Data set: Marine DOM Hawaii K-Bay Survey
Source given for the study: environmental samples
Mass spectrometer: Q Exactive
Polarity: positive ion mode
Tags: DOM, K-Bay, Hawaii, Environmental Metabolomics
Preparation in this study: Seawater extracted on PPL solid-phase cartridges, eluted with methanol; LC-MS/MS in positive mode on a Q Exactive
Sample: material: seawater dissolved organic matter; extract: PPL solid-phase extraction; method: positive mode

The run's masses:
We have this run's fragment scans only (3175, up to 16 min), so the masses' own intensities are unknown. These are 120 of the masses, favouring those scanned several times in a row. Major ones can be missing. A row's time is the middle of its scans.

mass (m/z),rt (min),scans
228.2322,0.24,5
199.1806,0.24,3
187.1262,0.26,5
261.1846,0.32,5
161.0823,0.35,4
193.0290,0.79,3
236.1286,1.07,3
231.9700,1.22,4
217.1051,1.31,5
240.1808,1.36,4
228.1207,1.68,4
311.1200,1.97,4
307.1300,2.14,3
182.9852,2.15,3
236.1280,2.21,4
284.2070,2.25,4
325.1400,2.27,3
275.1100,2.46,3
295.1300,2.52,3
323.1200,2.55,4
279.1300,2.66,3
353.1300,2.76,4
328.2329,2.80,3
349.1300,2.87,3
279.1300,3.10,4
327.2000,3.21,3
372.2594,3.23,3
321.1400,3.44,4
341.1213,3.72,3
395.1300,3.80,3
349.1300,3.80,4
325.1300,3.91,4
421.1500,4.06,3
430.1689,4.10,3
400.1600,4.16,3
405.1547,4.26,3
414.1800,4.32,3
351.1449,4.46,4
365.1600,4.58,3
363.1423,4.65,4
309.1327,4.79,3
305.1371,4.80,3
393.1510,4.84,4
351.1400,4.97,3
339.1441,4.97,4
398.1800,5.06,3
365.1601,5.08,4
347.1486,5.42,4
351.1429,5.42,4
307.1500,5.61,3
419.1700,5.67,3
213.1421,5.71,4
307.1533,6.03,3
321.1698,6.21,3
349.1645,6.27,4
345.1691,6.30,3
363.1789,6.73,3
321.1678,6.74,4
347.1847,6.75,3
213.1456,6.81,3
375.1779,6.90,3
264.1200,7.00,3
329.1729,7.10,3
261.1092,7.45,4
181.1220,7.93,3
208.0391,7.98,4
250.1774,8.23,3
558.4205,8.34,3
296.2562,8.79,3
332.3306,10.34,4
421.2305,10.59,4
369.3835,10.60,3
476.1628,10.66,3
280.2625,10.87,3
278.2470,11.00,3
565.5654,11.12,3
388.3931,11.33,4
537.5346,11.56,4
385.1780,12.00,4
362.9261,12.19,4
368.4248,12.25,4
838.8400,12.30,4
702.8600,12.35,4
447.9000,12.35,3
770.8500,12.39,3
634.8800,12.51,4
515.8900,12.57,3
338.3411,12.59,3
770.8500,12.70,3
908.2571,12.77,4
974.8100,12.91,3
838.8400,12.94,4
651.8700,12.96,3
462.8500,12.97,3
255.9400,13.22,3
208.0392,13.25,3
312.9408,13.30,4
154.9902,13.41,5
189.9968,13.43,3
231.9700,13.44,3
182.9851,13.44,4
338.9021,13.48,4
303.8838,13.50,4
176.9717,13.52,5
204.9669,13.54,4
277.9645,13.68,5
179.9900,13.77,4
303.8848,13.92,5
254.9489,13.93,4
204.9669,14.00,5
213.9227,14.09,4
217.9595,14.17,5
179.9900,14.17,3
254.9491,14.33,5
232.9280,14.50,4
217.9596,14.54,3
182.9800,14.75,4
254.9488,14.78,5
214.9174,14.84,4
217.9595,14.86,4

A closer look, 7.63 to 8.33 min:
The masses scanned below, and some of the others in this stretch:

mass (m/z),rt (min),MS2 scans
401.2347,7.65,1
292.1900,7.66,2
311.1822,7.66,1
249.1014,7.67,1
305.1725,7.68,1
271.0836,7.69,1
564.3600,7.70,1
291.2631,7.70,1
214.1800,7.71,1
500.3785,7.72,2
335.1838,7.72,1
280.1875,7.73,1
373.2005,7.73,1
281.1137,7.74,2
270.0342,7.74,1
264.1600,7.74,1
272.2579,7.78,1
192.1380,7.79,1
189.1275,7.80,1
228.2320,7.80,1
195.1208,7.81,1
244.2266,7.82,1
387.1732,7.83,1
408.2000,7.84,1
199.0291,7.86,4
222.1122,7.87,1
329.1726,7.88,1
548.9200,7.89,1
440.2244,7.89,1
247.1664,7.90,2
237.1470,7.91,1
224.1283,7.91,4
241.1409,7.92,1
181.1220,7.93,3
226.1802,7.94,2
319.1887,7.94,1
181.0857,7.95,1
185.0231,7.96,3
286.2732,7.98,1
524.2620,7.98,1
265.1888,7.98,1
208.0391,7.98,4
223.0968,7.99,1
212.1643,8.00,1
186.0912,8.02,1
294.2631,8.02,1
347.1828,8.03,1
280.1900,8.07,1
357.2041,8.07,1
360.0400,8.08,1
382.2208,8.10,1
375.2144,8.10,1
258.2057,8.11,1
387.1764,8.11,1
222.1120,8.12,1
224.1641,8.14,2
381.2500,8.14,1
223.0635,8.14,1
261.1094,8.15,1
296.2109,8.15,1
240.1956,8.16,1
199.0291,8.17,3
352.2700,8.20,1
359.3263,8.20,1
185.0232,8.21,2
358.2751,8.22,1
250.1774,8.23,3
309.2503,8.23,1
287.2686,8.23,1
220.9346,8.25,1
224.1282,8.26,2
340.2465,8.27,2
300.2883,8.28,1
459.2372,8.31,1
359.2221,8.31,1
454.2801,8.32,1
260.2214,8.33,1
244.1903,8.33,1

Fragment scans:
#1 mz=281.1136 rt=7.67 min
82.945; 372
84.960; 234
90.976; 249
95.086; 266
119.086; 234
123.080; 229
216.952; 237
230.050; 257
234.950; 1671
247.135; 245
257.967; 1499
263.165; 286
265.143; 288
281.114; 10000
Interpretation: Tentative composition C13H17N2O5+. The call may need more than this one scan.

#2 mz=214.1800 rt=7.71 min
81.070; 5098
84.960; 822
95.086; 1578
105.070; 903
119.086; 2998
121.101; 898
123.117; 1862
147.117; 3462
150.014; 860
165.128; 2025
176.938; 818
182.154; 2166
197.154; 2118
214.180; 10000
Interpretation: Likely formula C12H23NO2 ([M+H]+, ion C12H24NO2+).
Annotated peaks:
m/z 81.070 C6H9+
m/z 95.086 C7H11+
m/z 105.070 C8H9+
m/z 119.086 C9H11+
m/z 121.101 C9H13+
m/z 123.117 C9H15+
m/z 147.117 C11H15+
m/z 165.128 C11H17O+
m/z 182.154 C11H20NO+
m/z 197.154 C12H21O2+
m/z 214.180 precursor

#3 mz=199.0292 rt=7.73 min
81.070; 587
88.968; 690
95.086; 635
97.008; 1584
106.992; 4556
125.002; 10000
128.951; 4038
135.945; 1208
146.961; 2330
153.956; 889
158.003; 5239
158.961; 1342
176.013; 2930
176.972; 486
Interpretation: Reads as inorganic or metal-containing ion. This scan alone may not settle the call.

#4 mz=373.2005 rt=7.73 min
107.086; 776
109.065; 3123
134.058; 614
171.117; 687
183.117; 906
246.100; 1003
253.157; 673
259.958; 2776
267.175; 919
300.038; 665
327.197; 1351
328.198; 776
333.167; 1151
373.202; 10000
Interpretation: The ion is C22H29O5+.
Annotated peaks:
m/z 107.086 C8H11+
m/z 109.065 C7H9O+
m/z 171.117 C13H15+
m/z 183.117 C14H15+
m/z 267.175 C19H23O+
m/z 327.197 C21H27O3+
m/z 373.202 precursor

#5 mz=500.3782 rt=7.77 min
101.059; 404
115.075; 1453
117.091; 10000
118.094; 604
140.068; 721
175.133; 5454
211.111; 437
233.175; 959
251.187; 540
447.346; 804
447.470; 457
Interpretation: Likely PPG (8), CC(O)COC(C)COC(C)COC(C)COC(C)COC(C)COC(C)COC(C)CO (C24H50O9, [M+NH4]+). Class: Organooxygen compounds.
Annotated peaks:
m/z 101.059 C5H9O2+
m/z 115.075 C6H11O2+
m/z 117.091 C6H13O2+
m/z 175.133 C9H19O3+
m/z 211.111 C15H15O+
m/z 233.175 C12H25O4+
m/z 251.187 C12H27O5+
Ranked candidates for C24H50O9 [M+NH4]+:
PPG (8), CC(O)COC(C)COC(C)COC(C)COC(C)COC(C)COC(C)COC(C)CO: 0.75
OCCCOCCCOCCCOCCCOCCCOCCCOCCCOCCCO: 0.05
CC(O)COC(C)COC(C)COC(C)COCC(C)OCC(C)OCC(C)OCC(C)O: 0.04
other: 0.16

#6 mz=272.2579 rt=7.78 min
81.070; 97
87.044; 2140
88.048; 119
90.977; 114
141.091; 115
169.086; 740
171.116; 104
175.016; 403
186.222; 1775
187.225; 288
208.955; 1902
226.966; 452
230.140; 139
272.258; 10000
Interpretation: The ion is C16H34NO2+.
Annotated peaks:
m/z 81.070 C6H9+
m/z 87.044 C4H7O2+
m/z 141.091 C8H13O2+
m/z 186.222 C12H28N+
m/z 272.258 precursor
Ranked candidates:
4-(dodecylamino)butanoic acid, CCCCCCCCCCCCNCCCC(=O)O as [M+H]+: 0.04
3-carboxypropyl-decyl-dimethylazanium, CCCCCCCCCC[N+](C)(C)CCCC(=O)O as [M]+: 0.04
N-dodecyl-3-hydroxybutanamide, CCCCCCCCCCCCNC(=O)CC(C)O as [M+H]+: 0.03
other: 0.89

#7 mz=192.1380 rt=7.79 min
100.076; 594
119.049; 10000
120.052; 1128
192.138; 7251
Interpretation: DEET, C12H17NO, [M+H]+, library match (level 2). SMILES c1ccc(C)cc1C(=O)N(CC)CC. Compound class: Benzene and substituted derivatives.
Annotated peaks:
m/z 100.076 C5H10NO+ (piece *C(=O)N(CC)CC)
m/z 119.049 C8H7O+ (piece *C(=O)c1cccc(C)c1)
m/z 192.138 precursor

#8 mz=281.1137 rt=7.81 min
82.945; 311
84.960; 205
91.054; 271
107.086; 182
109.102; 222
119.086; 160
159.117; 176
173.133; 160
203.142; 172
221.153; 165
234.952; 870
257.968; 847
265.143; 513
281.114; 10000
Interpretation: Low-mass fragments fit 173.133 C13H17+, 159.117 C12H15+, 119.086 C9H11+, 109.102 C8H13+, 107.086 C8H11+, 91.054 C7H7+. Commonly read as 91.054 (benzyl or tropylium), though other structures fit.

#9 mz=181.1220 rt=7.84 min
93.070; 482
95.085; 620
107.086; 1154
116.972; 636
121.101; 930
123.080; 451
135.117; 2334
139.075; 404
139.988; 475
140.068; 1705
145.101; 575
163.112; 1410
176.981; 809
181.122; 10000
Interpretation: Likely Dihydroactinidiolide, CC1(C)CCCC2(C)OC(=O)C=C12 (C11H16O2, [M+H]+).
Annotated peaks:
m/z 93.070 C7H9+
m/z 95.085 C7H11+
m/z 107.086 C8H11+
m/z 121.101 C9H13+
m/z 123.080 C8H11O+
m/z 135.117 C10H15+
m/z 139.075 C8H11O2+
m/z 145.101 C11H13+
m/z 163.112 C11H15O+
m/z 181.122 precursor
Ranked candidates for C11H16O2 [M+H]+:
Dihydroactinidiolide, CC1(C)CCCC2(C)OC(=O)C=C12: 0.84
other: 0.16

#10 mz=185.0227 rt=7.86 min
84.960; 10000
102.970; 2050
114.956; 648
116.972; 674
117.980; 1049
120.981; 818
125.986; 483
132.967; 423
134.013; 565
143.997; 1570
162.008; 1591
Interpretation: Likely calcium adduct ion: CaC5H9N2O3+.

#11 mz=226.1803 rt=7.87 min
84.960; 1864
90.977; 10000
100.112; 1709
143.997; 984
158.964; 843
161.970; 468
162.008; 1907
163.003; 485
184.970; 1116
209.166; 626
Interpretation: Tentative composition C13H24NO2+. This scan alone may not settle the call. Some main peaks are unassigned, so the spectrum may be mixed.

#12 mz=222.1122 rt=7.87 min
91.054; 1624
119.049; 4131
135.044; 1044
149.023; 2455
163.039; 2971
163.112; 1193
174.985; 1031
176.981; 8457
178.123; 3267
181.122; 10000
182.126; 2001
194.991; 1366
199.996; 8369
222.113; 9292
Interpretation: Tentative composition C12H16NO3+. Some main peaks are unassigned, so the spectrum may be mixed.

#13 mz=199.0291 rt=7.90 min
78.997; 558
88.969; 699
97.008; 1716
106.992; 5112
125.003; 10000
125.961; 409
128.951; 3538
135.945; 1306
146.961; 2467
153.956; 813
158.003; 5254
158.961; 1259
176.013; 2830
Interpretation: Likely iron adduct ion: FeC7H13NO2+. This scan alone may not settle the call.

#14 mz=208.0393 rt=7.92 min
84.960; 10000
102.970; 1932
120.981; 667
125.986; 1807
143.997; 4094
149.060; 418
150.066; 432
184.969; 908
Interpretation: Likely calcium adduct ion: CaC7H10N3O2+.

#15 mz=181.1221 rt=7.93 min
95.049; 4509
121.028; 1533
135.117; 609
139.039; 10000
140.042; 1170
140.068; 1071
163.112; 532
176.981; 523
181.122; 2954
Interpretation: The ion is C11H17O2+. This scan alone may not settle the call. Some main peaks are unassigned, so the spectrum may be mixed.

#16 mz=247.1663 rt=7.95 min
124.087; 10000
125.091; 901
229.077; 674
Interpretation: Tentative composition C12H19N6+.
Annotated peaks:
m/z 124.087 C6H10N3+

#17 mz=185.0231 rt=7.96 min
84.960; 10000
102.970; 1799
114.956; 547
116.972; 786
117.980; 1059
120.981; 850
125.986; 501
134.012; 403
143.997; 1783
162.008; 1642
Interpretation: Likely calcium adduct ion: CaC5H9N2O3+.

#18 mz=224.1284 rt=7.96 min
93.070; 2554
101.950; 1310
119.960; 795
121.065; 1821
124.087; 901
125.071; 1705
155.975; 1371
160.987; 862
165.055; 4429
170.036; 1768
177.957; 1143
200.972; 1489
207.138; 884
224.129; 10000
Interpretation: The ion is C12H18NO3+.

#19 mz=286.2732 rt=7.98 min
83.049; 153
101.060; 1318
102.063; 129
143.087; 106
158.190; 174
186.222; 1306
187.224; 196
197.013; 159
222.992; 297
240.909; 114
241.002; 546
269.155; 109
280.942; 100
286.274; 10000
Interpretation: Tentative composition C17H36NO2+. The call may need more than this one scan.
Annotated peaks:
m/z 83.049 C5H7O+
m/z 101.060 C5H9O2+
m/z 158.190 C10H24N+
m/z 186.222 C12H28N+
m/z 286.274 precursor

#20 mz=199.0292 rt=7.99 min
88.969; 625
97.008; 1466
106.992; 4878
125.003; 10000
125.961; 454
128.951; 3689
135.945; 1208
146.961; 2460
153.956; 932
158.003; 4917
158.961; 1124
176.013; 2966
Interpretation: Likely iron adduct ion: FeC7H13NO2+. This scan alone may not settle the call.

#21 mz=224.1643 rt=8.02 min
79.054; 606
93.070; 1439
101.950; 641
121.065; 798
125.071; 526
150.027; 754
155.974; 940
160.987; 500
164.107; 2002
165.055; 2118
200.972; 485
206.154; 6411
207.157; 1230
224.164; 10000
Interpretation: Likely formula C13H21NO2 ([M+H]+, ion C13H22NO2+).
Annotated peaks:
m/z 79.054 C6H7+
m/z 93.070 C7H9+
m/z 121.065 C8H9O+
m/z 164.107 C10H14NO+
m/z 206.154 C13H20NO+
m/z 224.164 precursor

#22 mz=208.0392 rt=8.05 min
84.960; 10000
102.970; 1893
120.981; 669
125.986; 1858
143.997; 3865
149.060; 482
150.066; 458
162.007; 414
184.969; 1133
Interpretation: Likely calcium adduct ion: CaC7H10N3O2+.

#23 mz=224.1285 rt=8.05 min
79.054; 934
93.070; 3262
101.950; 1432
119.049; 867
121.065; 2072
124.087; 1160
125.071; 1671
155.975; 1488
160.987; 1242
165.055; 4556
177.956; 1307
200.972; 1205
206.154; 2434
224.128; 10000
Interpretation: The ion is C12H18NO3+.

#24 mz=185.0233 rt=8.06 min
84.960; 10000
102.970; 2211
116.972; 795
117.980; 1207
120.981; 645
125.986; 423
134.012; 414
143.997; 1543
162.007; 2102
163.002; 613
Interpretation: Likely calcium adduct ion: CaC5H9N2O3+.

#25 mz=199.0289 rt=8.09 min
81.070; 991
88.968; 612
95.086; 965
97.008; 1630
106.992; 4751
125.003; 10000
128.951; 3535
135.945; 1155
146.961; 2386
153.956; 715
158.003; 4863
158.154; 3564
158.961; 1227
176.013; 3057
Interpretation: Likely iron adduct ion: FeC7H13NO2+. This scan alone may not settle the call.

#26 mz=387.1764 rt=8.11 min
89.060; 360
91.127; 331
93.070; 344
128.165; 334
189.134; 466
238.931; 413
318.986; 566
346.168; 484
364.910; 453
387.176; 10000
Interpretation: Tentative composition C20H28NaO6+. This scan alone may not settle the call.

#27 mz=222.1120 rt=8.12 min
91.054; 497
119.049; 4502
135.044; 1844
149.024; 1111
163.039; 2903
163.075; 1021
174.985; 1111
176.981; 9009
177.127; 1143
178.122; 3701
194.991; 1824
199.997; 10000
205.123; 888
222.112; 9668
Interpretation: Tentative composition C12H16NO3+. This scan alone may not settle the call.

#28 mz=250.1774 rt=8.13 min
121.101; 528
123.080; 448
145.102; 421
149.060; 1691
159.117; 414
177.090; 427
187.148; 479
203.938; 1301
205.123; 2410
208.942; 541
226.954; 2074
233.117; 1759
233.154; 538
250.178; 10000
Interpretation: The ion is C13H25NNaO2+. Another ion of the same compound would help confirm this.

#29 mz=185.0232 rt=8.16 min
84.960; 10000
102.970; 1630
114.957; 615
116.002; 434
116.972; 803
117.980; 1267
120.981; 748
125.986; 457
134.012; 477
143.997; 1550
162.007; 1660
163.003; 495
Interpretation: Likely calcium adduct ion: CaC5H9N2O3+.

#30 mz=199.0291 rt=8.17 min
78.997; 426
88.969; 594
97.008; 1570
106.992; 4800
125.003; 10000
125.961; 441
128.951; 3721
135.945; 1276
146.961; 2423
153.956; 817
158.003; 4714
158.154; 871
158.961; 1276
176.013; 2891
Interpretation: Likely iron adduct ion: FeC7H13NO2+. This scan alone may not settle the call.

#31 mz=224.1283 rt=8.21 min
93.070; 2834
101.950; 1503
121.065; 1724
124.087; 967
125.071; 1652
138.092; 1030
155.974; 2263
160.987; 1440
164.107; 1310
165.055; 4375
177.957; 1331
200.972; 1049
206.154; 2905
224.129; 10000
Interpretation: The ion is C12H18NO3+.

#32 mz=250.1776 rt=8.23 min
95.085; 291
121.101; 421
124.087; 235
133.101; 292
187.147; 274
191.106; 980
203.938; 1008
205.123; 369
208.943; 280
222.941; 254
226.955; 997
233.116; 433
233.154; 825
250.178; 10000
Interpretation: The ion is C13H25NNaO2+. Another ion of the same compound would help confirm this.

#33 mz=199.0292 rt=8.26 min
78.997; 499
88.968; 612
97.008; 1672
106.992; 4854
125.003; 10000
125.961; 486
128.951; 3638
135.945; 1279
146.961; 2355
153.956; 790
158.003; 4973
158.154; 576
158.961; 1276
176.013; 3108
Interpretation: Likely iron adduct ion: FeC7H13NO2+. This scan alone may not settle the call.

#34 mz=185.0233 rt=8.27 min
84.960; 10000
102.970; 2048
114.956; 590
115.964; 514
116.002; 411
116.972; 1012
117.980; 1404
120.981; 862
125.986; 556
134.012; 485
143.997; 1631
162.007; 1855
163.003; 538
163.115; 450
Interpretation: Likely calcium adduct ion: CaC5H9N2O3+.

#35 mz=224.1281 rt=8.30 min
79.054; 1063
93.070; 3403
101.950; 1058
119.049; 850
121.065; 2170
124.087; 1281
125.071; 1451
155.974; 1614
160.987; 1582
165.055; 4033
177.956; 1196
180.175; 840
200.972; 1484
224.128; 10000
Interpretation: The ion is C12H18NO3+.

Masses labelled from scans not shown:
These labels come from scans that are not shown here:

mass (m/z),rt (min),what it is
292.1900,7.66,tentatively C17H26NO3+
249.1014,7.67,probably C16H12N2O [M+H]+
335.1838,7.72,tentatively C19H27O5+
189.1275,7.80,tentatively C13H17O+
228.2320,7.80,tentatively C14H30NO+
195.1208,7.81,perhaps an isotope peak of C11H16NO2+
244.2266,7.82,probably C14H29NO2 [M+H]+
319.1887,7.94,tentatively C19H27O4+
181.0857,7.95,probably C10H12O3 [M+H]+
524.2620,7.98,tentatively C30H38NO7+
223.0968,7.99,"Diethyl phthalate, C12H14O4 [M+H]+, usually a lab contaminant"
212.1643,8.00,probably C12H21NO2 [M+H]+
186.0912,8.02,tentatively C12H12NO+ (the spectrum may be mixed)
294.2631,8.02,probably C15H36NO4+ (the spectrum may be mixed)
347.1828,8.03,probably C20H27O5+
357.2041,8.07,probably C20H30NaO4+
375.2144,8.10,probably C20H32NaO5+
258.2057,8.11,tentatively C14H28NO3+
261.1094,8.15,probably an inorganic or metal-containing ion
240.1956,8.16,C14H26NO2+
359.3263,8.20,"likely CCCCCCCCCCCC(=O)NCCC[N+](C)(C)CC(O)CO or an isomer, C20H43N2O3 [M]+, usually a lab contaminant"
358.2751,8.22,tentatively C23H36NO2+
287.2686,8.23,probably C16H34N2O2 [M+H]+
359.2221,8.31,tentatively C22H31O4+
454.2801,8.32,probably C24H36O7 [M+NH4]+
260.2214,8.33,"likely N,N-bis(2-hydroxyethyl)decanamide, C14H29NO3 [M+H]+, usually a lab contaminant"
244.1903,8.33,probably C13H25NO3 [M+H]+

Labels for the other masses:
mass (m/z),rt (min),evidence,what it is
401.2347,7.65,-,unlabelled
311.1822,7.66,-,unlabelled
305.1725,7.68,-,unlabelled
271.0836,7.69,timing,probably [M+Na]+ of the molecule that gives 249.1014 (C16H12N2O)
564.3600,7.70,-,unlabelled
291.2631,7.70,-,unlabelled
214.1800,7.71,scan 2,probably C12H23NO2 [M+H]+
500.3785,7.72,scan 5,"likely PPG (8), C24H50O9 [M+NH4]+, usually a lab contaminant"
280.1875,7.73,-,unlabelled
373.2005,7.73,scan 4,C22H29O5+
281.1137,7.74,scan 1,tentatively C13H17N2O5+
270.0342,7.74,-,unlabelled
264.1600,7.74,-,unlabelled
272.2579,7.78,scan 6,C16H34NO2+
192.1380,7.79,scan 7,"putatively DEET, C12H17NO [M+H]+"
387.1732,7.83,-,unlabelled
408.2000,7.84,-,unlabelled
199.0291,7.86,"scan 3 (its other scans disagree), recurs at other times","probably an inorganic or metal-containing ion (perhaps background, or a peak's tail)"
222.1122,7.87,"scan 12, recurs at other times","tentatively C12H16NO3+ (the spectrum may be mixed) (perhaps background, or a peak's tail)"
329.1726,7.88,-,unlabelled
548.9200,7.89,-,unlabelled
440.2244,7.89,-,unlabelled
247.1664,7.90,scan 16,tentatively C12H19N6+
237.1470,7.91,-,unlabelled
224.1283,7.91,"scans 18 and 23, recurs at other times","probably C12H18NO3+ (perhaps background, or a peak's tail)"
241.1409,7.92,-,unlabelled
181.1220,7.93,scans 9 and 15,"likely Dihydroactinidiolide, C11H16O2 [M+H]+"
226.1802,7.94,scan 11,tentatively C13H24NO2+ (the spectrum may be mixed)
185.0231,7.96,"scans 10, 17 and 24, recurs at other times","probably a calcium adduct ion (perhaps background, or a peak's tail)"
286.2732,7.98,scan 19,tentatively C17H36NO2+
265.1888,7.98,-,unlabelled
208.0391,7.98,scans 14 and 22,probably a calcium adduct ion
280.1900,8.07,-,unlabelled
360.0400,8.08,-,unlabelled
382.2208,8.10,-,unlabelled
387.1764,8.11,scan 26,tentatively C20H28NaO6+
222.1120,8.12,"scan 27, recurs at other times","tentatively C12H16NO3+ (perhaps background, or a peak's tail)"
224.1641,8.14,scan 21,probably C13H21NO2 [M+H]+
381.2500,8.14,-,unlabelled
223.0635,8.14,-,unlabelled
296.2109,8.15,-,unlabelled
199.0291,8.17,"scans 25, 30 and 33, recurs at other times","probably an iron adduct ion (perhaps background, or a peak's tail)"
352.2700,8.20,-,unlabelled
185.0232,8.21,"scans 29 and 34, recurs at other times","probably a calcium adduct ion (perhaps background, or a peak's tail)"
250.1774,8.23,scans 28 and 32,probably C13H25NNaO2+
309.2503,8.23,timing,probably [M+Na]+ of the molecule that gives 287.2686 (C16H34N2O2)
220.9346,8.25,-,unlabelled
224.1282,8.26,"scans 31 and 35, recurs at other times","probably C12H18NO3+ (perhaps background, or a peak's tail)"
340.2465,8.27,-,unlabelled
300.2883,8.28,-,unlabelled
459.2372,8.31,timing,probably [M+Na]+ of the molecule that gives 454.2801 (C24H36O7)

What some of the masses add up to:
- At 7.67 min, 2 masses probably come from one molecule, C16H12N2O: 249.1014 [M+H]+ and 271.0836 [M+Na]+.
- At 8.23 min, 2 masses probably come from one molecule, C16H34N2O2: 287.2686 [M+H]+ and 309.2503 [M+Na]+.
- At 8.32 min, 2 masses probably come from one molecule, C24H36O7: 454.2801 [M+NH4]+ and 459.2372 [M+Na]+.